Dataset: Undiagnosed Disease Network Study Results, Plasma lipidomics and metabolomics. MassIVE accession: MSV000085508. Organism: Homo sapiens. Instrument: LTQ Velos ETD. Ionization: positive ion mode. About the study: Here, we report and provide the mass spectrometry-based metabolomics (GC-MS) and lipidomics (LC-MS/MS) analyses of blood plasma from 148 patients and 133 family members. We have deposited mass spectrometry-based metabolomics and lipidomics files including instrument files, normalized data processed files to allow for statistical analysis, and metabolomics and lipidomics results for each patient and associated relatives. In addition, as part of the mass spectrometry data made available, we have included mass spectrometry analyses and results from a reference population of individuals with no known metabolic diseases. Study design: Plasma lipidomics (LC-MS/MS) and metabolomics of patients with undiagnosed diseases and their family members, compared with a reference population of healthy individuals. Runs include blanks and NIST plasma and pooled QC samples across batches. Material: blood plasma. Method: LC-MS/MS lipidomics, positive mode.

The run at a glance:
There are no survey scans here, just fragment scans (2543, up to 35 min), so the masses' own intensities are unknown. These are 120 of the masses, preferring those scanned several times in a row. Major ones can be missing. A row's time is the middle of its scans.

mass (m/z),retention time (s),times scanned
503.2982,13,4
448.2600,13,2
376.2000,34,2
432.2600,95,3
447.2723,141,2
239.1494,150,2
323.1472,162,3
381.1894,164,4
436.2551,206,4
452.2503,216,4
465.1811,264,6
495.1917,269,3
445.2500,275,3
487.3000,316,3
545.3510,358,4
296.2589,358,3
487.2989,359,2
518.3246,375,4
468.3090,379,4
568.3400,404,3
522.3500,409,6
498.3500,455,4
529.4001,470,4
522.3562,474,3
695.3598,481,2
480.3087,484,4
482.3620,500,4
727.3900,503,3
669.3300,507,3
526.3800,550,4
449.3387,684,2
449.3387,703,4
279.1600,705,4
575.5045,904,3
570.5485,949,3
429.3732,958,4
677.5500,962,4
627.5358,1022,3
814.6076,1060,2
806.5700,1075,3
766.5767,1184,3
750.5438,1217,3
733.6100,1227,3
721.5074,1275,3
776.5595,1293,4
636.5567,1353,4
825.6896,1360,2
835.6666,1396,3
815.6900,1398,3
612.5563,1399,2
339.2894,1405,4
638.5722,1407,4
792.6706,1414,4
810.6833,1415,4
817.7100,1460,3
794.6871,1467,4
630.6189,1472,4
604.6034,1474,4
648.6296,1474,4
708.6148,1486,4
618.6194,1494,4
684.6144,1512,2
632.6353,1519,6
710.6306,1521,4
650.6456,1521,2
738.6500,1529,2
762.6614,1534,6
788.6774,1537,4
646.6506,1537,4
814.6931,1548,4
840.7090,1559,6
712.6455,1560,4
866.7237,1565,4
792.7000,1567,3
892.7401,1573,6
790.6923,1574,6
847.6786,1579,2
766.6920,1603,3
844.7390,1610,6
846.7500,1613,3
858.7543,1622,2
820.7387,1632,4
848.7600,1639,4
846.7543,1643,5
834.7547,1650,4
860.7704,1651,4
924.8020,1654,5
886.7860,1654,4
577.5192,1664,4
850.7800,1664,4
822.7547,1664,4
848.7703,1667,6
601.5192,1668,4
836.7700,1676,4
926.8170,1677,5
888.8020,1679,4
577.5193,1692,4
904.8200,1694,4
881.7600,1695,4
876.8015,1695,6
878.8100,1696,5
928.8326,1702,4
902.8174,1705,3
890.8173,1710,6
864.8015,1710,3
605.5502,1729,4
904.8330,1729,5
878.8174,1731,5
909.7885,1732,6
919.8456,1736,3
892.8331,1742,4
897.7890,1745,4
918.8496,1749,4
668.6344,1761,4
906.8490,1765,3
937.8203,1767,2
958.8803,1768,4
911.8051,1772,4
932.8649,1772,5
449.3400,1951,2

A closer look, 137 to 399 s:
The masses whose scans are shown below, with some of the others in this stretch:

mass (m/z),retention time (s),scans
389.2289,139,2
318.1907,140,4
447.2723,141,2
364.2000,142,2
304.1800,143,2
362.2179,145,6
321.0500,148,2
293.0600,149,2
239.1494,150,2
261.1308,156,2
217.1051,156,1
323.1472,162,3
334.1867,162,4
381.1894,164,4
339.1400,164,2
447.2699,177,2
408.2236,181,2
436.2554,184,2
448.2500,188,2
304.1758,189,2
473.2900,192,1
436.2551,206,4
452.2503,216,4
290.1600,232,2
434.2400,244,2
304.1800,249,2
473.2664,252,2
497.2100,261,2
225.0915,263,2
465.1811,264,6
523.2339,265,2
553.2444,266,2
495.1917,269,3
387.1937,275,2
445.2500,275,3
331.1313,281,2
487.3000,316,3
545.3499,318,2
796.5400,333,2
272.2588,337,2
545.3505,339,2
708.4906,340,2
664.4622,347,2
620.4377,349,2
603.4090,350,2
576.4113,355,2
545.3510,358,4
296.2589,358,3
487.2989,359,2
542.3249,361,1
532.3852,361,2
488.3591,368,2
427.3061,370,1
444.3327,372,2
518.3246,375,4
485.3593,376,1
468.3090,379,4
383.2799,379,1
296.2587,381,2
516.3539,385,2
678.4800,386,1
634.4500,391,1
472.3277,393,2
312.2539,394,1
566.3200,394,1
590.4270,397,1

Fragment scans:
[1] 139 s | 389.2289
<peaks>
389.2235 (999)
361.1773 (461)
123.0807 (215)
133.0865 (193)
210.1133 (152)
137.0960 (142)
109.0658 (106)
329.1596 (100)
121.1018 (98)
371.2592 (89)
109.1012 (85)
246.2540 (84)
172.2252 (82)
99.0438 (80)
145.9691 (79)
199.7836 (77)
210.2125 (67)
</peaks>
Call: By mass alone: 133.0865 C6H13O3+, 123.0807 C8H11O+, 121.1018 C9H13+, 109.1012 C8H13+. Often a marker: 133.0865 (polyethylene glycol unit); isomers are possible.

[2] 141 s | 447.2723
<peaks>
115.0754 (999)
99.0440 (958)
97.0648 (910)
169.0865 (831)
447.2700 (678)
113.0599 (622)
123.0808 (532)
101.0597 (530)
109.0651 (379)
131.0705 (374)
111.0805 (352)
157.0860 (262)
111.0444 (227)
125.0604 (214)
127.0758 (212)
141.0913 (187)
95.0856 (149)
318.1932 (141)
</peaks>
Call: By mass alone: 141.0913 C8H13O2+, 131.0705 C6H11O3+, 127.0758 C7H11O2+, 125.0604 C7H9O2+, 123.0808 C8H11O+, 113.0599 C6H9O2+, 111.0444 C6H7O2+, 109.0651 C7H9O+, 95.0856 C7H11+. Candidate ion formulas, none certain: C26H39O6+ 0.13.

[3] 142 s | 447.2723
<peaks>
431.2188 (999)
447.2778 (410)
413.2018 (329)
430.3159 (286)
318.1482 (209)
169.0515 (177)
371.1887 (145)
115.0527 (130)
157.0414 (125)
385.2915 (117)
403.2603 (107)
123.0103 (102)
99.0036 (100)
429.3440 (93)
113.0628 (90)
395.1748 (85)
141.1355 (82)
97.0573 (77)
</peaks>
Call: Not annotated.

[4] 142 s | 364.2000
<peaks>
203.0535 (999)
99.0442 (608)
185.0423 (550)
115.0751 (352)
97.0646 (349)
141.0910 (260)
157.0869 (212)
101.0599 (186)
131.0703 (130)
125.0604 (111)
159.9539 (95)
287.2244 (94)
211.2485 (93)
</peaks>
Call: By mass alone: 157.0869 C8H13O3+, 125.0604 C7H9O2+, 101.0599 C5H9O2+, 99.0442 C5H7O2+.

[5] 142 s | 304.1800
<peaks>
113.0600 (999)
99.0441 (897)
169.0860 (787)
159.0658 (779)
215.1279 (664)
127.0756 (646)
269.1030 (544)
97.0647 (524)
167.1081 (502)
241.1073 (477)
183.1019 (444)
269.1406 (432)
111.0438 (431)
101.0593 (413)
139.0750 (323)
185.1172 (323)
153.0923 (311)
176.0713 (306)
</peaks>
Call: By mass alone: 127.0756 C7H11O2+, 113.0600 C6H9O2+.

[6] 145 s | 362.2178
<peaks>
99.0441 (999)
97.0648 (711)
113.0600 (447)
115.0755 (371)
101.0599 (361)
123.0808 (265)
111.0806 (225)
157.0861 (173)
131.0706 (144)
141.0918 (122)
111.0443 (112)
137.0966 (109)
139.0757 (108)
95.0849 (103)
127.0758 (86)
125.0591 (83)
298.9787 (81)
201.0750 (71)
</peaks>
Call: C17H32NO7+; most likely C17H28O7 as [M+NH4]+. No structure assigned. Estimated probability 0.79.
Annotated peaks:
157.0861 C8H13O3+
141.0918 C8H13O2+
139.0757 C8H11O2+
137.0966 C9H13O+
131.0706 C6H11O3+
127.0758 C7H11O2+
125.0591 C7H9O2+
123.0808 C8H11O+
115.0755 C6H11O2+
113.0600 C6H9O2+
111.0806 C7H11O+
111.0443 C6H7O2+
101.0599 C5H9O2+
99.0441 C5H7O2+
97.0648 C6H9O+
95.0849 C7H11+

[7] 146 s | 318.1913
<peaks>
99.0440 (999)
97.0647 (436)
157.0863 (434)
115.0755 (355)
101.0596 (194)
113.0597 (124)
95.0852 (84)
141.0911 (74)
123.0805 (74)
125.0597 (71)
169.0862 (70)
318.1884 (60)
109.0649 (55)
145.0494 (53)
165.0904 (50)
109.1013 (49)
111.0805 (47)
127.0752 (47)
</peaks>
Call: C15H28NO6+; most likely C15H24O6 as [M+NH4]+. No structure assigned. Estimated probability 0.87.
Structure candidates for C15H24O6 [M+NH4]+, most likely first:
CC=COC1C(C2COC(C)(C)O2)OC2OC(C)(C)OC21, p=11%
something else, p=89%
Annotated peaks:
318.1884 C15H28NO6+ precursor
169.0862 C9H13O3+
165.0904 C10H13O2+
157.0863 C8H13O3+
145.0494 C6H9O4+
141.0911 C8H13O2+
127.0752 C7H11O2+
125.0597 C7H9O2+
123.0805 C8H11O+
115.0755 C6H11O2+
113.0597 C6H9O2+
111.0805 C7H11O+
109.1013 C8H13+
109.0649 C7H9O+
101.0596 C5H9O2+
99.0440 C5H7O2+
97.0647 C6H9O+
95.0852 C7H11+

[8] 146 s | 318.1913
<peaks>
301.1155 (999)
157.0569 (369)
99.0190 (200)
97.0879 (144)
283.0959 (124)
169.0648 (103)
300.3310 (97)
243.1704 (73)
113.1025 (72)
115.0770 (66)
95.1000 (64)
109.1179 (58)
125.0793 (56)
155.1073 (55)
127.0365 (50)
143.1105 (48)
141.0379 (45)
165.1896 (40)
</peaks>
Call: Composition C15H28NO6+; not identified further. This scan alone may not settle the call. Some main peaks are unassigned, so the spectrum may be mixed.

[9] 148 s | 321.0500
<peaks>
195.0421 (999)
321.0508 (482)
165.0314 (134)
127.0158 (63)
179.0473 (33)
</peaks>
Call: Candidate ion formulas, none certain: C8H19O9P2+ 0.85. The first would be C8H18O9P2 as [M+H]+. If C8H19O9P2+: fragments: 195.0421 C6H12O5P+, 165.0314 C5H10O4P+, 127.0158 C2H8O4P+.

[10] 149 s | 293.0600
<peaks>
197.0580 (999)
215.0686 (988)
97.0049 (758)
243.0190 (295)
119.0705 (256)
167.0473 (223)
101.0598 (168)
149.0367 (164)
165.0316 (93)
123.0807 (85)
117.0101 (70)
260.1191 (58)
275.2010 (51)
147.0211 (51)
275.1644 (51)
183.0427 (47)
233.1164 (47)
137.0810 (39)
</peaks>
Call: By mass alone: 123.0807 C8H11O+, 101.0598 C5H9O2+.

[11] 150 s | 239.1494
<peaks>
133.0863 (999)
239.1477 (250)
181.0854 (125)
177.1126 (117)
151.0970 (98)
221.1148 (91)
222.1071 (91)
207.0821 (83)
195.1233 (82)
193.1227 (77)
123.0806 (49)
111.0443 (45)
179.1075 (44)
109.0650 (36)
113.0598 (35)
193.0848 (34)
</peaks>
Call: [M+H]+ of C10H22O6, probably pentaethylene glycol, OCCOCCOCCOCCOCCO. Estimated probability 0.87. Likely class: Organooxygen compounds.
Structure candidates for C10H22O6 [M+H]+, most likely first:
pentaethylene glycol, OCCOCCOCCOCCOCCO, p=87%
something else, p=13%
Annotated peaks:
239.1477 C10H23O6+ precursor
195.1233 C8H19O5+ loss of C2H4O
177.1126 C8H17O4+ (piece *CCOCCOCCOCCO)
151.0970 C6H15O4+ (piece *OCCOCCOCCO)
133.0863 C6H13O3+ (piece *CCOCCOCCO)
123.0806 C8H11O+
111.0443 C6H7O2+

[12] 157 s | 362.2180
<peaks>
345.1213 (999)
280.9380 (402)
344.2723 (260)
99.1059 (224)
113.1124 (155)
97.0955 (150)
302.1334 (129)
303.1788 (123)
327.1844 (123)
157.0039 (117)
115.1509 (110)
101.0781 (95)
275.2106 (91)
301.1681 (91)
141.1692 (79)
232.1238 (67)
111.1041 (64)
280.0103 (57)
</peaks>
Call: Composition C17H32NO7+; not identified further. This scan alone may not settle the call.

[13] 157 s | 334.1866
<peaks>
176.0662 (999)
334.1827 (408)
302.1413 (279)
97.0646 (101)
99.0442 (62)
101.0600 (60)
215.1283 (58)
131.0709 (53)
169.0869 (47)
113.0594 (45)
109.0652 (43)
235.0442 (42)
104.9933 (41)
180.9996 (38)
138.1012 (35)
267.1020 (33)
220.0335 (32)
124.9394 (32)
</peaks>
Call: Tentative composition C15H28NO7+. The call may need more than this one scan.

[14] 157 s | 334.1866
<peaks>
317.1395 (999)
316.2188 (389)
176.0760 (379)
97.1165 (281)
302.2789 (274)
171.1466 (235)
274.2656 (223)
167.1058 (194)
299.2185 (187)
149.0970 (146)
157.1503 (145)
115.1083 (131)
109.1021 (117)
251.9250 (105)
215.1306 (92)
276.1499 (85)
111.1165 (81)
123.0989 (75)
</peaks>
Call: By mass alone: 111.1165 C8H15+, 109.1021 C8H13+.

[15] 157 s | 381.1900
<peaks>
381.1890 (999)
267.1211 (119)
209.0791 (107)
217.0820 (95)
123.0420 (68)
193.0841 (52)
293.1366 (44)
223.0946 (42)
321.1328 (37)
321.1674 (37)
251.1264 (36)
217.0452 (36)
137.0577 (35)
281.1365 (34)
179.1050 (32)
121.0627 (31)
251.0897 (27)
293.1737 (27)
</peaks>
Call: C18H30NaO7+; most likely C18H30O7 as [M+Na]+. No structure assigned. Estimated probability 0.86.
Annotated peaks:
381.1890 C18H30NaO7+ precursor
321.1674 C16H26NaO5+ loss of C2H4O2
321.1328 C15H22NaO6+ loss of C3H8O
293.1737 C15H26NaO4+ loss of C3H4O3
293.1366 C14H22NaO5+ loss of C4H8O2
281.1365 C13H22NaO5+
267.1211 C12H20NaO5+
251.1264 C12H20NaO4+
251.0897 C11H16NaO5+
223.0946 C10H16NaO4+
209.0791 C9H14NaO4+
193.0841 C9H14NaO3+
179.1050 C9H16NaO2+
137.0577 C6H10NaO2+
123.0420 C5H8NaO2+
121.0627 C6H10NaO+

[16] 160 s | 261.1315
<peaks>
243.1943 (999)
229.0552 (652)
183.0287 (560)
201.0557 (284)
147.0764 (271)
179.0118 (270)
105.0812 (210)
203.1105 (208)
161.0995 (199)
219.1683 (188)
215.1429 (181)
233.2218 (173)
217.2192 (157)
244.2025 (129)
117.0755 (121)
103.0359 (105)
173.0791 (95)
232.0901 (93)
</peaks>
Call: Composition C10H22NaO6+; not identified further. This ion alone may not settle the call.

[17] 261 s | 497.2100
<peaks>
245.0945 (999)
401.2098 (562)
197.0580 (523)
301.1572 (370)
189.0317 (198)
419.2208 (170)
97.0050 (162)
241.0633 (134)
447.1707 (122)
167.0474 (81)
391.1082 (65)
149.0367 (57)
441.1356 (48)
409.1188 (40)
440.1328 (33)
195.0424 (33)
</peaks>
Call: Tentative composition C21H39O9P2+. Estimated probability 0.51.
Annotated peaks:
447.1707 C20H33O7P2+
409.1188 C16H27O8P2+ loss of C5H12O
401.2098 C20H34O6P+ loss of CH5O3P
301.1572 C15H26O4P+
245.0945 C11H18O4P+
241.0633 C11H14O4P+
197.0580 C6H14O5P+
189.0317 C7H10O4P+
167.0474 C5H12O4P+
149.0367 C5H10O3P+
97.0050 CH6O3P+

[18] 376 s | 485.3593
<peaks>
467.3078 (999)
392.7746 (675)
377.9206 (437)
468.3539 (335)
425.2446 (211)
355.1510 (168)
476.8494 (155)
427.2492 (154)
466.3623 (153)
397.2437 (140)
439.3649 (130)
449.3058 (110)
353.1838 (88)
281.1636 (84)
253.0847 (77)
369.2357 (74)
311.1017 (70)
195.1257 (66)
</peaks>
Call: Composition C26H49N2O6+; not identified further. This ion alone may not settle the call. Some main peaks are unassigned, so the spectrum may be mixed.

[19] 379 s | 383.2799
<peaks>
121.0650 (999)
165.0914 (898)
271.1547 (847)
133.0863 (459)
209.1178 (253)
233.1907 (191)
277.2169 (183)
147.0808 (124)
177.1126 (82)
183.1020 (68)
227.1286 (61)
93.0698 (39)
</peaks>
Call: [M+H]+ of C22H38O5, probably Triton X-45(n=4), CC(C)(C)CC(C)(C)c1ccc(OCCOCCOCCOCCO)cc1. Estimated probability 0.75.
Structure candidates for C22H38O5 [M+H]+, most likely first:
Triton X-45(n=4), CC(C)(C)CC(C)(C)c1ccc(OCCOCCOCCOCCO)cc1, p=75%
something else, p=25%
Annotated peaks:
277.2169 C18H29O2+ (piece *CCOCCOc1ccc(C(C)(C)CC(C)(C)C)cc1)
271.1547 C14H23O5+ (piece *c1ccc(OCCOCCOCCOCCO)cc1)
233.1907 C16H25O+ (piece *CCOc1ccc(C(C)(C)CC(C)(C)C)cc1)
227.1286 C12H19O4+
209.1178 C12H17O3+
183.1020 C10H15O3+
165.0914 C10H13O2+
147.0808 C10H11O+
121.0650 C8H9O+

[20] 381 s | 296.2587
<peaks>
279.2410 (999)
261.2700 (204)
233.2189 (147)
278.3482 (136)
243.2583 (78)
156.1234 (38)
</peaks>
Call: Tentative composition C18H34NO2+. Some main peaks are unassigned, so the spectrum may be mixed.

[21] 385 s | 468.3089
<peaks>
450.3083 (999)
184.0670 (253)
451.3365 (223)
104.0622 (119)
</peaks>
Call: Tentative composition C22H47NO7P+. Some main peaks are unassigned, so the spectrum may be mixed.

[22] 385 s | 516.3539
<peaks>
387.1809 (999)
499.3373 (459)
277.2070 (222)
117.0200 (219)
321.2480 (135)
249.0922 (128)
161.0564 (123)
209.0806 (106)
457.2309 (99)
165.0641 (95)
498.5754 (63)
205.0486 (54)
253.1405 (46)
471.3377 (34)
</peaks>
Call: Composition C27H50NO8+; not identified further. This scan alone may not settle the call. Some main peaks are unassigned, so the spectrum may be mixed.

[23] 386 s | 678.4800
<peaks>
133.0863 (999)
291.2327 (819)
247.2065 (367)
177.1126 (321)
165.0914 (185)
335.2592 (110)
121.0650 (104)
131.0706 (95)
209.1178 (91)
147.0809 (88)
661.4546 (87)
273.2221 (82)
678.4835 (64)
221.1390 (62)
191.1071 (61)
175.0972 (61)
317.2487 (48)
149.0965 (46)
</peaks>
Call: [M+NH4]+ of C35H64O11; a weak lead is CCCCCCCCCc1ccc(OCCOCCOCCOCCOCCOCCOCCOCCOCCOCCO)cc1 or something close to it. Estimated probability 0.53.
Structure candidates for C35H64O11 [M+NH4]+, most likely first:
CCCCCCCCCc1ccc(OCCOCCOCCOCCOCCOCCOCCOCCOCCOCCO)cc1, p=34%
CC(C)CC(C)CC(C)c1ccc(OCCOCCOCCOCCOCCOCCOCCOCCOCCOCCO)cc1, p=6%
CCC(C)CCC(CC)c1ccc(OCCOCCOCCOCCOCCOCCOCCOCCOCCOCCO)cc1, p=6%
CCCCCCC(C)(C)c1ccc(OCCOCCOCCOCCOCCOCCOCCOCCOCCOCCO)cc1, p=4%
CC(C)CCCCCCc1ccc(OCCOCCOCCOCCOCCOCCOCCOCCOCCOCCO)cc1, p=3%
something else, p=47%
Annotated peaks:
678.4835 C35H68NO11+ precursor
661.4546 C35H65O11+ loss of NH3
335.2592 C21H35O3+
317.2487 C21H33O2+
291.2327 C19H31O2+
273.2221 C19H29O+
247.2065 C17H27O+
221.1390 C10H21O5+
209.1178 C12H17O3+
191.1071 C12H15O2+
177.1126 C8H17O4+
175.0972 C8H15O4+
165.0914 C10H13O2+
149.0965 C10H13O+
147.0809 C10H11O+
133.0863 C6H13O3+
131.0706 C6H11O3+
121.0650 C8H9O+

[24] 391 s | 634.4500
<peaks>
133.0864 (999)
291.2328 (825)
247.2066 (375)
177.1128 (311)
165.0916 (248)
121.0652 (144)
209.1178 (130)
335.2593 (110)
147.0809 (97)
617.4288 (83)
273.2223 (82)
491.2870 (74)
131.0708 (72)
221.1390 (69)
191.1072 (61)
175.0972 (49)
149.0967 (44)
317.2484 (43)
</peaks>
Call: Tentatively Nonoxynol-9, CCCCCCCCCc1ccc(OCCOCCOCCOCCOCCOCCOCCOCCOCCO)cc1 (C33H60O10, [M+NH4]+). Estimated probability 0.52.
Structure candidates for C33H60O10 [M+NH4]+, most likely first:
Nonoxynol-9, CCCCCCCCCc1ccc(OCCOCCOCCOCCOCCOCCOCCOCCOCCO)cc1, p=52%
CCC(C)CCC(CC)c1ccc(OCCOCCOCCOCCOCCOCCOCCOCCOCCO)cc1, p=7%
CCC(C)CC(C)(CC)c1ccc(OCCOCCOCCOCCOCCOCCOCCOCCOCCO)cc1, p=6%
CCCCCCC(C)(C)c1ccc(OCCOCCOCCOCCOCCOCCOCCOCCOCCO)cc1, p=5%
something else, p=30%
Annotated peaks:
617.4288 C33H61O10+ loss of NH3
491.2870 C24H43O10+
335.2593 C21H35O3+
317.2484 C21H33O2+
291.2328 C19H31O2+
273.2223 C19H29O+
247.2066 C17H27O+
221.1390 C10H21O5+
209.1178 C12H17O3+
191.1072 C12H15O2+
177.1128 C8H17O4+
175.0972 C8H15O4+
165.0916 C10H13O2+
149.0967 C10H13O+
147.0809 C10H11O+
133.0864 C6H13O3+
131.0708 C6H11O3+
121.0652 C8H9O+

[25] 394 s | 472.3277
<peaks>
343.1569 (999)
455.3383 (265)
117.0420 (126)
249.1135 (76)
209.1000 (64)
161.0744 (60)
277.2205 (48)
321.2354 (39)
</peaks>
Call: Composition C25H46NO7+; not identified further. This scan alone may not settle the call. Some main peaks are unassigned, so the spectrum may be mixed.

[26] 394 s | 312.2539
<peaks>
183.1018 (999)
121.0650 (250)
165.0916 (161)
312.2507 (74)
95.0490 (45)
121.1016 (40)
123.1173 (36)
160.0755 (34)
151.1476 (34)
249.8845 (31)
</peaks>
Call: [M+NH4]+ of C18H30O3, probably NP-40, CC(C)(C)CC(C)(C)c1ccc(OCCOCCO)cc1. Estimated probability 0.75.
Structure candidates for C18H30O3 [M+NH4]+, most likely first:
NP-40, CC(C)(C)CC(C)(C)c1ccc(OCCOCCO)cc1, p=75%
something else, p=25%
Annotated peaks:
312.2507 C18H34NO3+ precursor
183.1018 C10H15O3+ (piece *c1ccc(OCCOCCO)cc1)
165.0916 C10H13O2+
121.0650 C8H9O+
95.0490 C6H7O+

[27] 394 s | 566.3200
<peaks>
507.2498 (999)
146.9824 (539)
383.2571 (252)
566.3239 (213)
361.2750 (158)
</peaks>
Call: Probably LPC 20:4, C28H50NO7P, as [M+Na]+. Estimated probability 0.85.
Annotated peaks:
566.3239 C28H50NNaO7P+ precursor
507.2498 C25H41NaO7P+ loss of C3H9N
361.2750 C23H37O3+
146.9824 C2H5NaO4P+

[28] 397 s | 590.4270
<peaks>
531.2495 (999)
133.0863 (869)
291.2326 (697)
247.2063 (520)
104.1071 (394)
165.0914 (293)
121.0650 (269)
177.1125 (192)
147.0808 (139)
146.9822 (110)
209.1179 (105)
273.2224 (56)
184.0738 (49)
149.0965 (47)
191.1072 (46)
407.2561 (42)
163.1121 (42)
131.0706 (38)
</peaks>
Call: Composition C31H60NO9+; not identified further. Estimated probability 0.98. Likely class: Phenol ethers.
Annotated peaks:
291.2326 C19H31O2+
273.2224 C19H29O+
247.2063 C17H27O+
209.1179 C12H17O3+
191.1072 C12H15O2+
165.0914 C10H13O2+
163.1121 C11H15O+
149.0965 C10H13O+
147.0808 C10H11O+
121.0650 C8H9O+

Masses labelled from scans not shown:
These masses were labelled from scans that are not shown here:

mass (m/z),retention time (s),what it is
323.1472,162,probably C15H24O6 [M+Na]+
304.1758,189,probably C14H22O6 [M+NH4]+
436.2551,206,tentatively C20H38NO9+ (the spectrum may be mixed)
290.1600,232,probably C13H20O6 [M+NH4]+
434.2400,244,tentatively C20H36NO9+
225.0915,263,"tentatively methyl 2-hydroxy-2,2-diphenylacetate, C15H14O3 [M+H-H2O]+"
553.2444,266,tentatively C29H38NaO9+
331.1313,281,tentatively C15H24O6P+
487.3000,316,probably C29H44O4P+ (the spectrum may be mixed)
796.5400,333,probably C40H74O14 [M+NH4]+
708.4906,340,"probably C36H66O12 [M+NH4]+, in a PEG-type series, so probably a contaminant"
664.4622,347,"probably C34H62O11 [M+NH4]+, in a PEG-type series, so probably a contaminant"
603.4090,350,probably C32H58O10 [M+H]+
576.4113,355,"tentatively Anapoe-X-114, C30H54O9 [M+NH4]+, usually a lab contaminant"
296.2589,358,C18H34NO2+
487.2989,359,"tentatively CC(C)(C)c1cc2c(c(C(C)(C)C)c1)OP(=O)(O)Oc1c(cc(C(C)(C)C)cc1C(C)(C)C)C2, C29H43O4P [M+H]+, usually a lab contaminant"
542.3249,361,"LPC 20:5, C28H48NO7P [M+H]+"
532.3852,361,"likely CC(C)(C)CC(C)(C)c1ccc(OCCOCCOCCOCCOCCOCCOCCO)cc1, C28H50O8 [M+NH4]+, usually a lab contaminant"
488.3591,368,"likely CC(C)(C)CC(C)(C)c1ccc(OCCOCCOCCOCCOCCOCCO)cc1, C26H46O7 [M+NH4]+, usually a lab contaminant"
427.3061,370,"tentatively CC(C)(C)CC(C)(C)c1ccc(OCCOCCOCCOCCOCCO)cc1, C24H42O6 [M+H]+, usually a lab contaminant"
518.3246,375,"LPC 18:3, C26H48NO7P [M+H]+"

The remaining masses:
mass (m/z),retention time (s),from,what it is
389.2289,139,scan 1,unlabelled
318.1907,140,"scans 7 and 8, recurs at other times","probably C15H24O6 [M+NH4]+ (perhaps background, or a peak's tail)"
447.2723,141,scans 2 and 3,unlabelled
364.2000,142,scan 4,unlabelled
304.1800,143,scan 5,unlabelled
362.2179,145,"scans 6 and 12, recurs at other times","probably C17H28O7 [M+NH4]+ (perhaps background, or a peak's tail)"
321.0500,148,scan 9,unlabelled
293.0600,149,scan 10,unlabelled
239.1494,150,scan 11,"likely pentaethylene glycol, C10H22O6 [M+H]+, usually a lab contaminant"
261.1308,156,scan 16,probably C10H22NaO6+
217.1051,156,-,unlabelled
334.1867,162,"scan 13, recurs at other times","tentatively C15H28NO7+ (perhaps background, or a peak's tail)"
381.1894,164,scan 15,probably C18H30O7 [M+Na]+
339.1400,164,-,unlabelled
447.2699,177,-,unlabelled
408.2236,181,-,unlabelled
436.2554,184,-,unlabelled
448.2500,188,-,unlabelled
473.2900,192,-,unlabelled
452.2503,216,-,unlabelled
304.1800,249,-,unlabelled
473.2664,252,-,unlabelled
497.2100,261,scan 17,tentatively C21H39O9P2+
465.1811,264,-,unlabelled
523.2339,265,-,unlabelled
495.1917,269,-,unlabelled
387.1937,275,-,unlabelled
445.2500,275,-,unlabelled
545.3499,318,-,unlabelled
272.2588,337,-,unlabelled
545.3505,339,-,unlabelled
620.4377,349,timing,probably [M+NH4]+ of the molecule that gives 603.4090 (C32H58O10)
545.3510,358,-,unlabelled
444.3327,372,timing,"probably [M+NH4]+ of the molecule that gives 427.3061 (tentatively CC(C)(C)CC(C)(C)c1ccc(OCCOCCOCCOCCOCCO)cc1), usually a lab contaminant"
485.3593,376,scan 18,probably C26H49N2O6+ (the spectrum may be mixed)
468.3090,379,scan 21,tentatively C22H47NO7P+ (the spectrum may be mixed)
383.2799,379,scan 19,"likely Triton X-45(n=4), C22H38O5 [M+H]+, usually a lab contaminant"
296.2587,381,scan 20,tentatively C18H34NO2+ (the spectrum may be mixed)
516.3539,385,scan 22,probably C27H50NO8+ (the spectrum may be mixed)
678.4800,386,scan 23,"tentatively CCCCCCCCCc1ccc(OCCOCCOCCOCCOCCOCCOCCOCCOCCOCCO)cc1 or an isomer, C35H64O11 [M+NH4]+, usually a lab contaminant"
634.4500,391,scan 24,"tentatively Nonoxynol-9, C33H60O10 [M+NH4]+, usually a lab contaminant"
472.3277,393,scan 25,probably C25H46NO7+ (the spectrum may be mixed)
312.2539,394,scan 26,"likely NP-40, C18H30O3 [M+NH4]+, usually a lab contaminant"
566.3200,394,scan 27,"likely LPC 20:4, C28H50NO7P [M+Na]+"
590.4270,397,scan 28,C31H60NO9+

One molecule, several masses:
- At 350 s, 2 masses probably come from one molecule, C32H58O10: 603.4090 [M+H]+ and 620.4377 [M+NH4]+.
- At 370 s, 2 masses probably come from one molecule, tentatively CC(C)(C)CC(C)(C)c1ccc(OCCOCCOCCOCCOCCO)cc1 (C24H42O6), usually a lab contaminant: 427.3061 [M+H]+ and 444.3327 [M+NH4]+.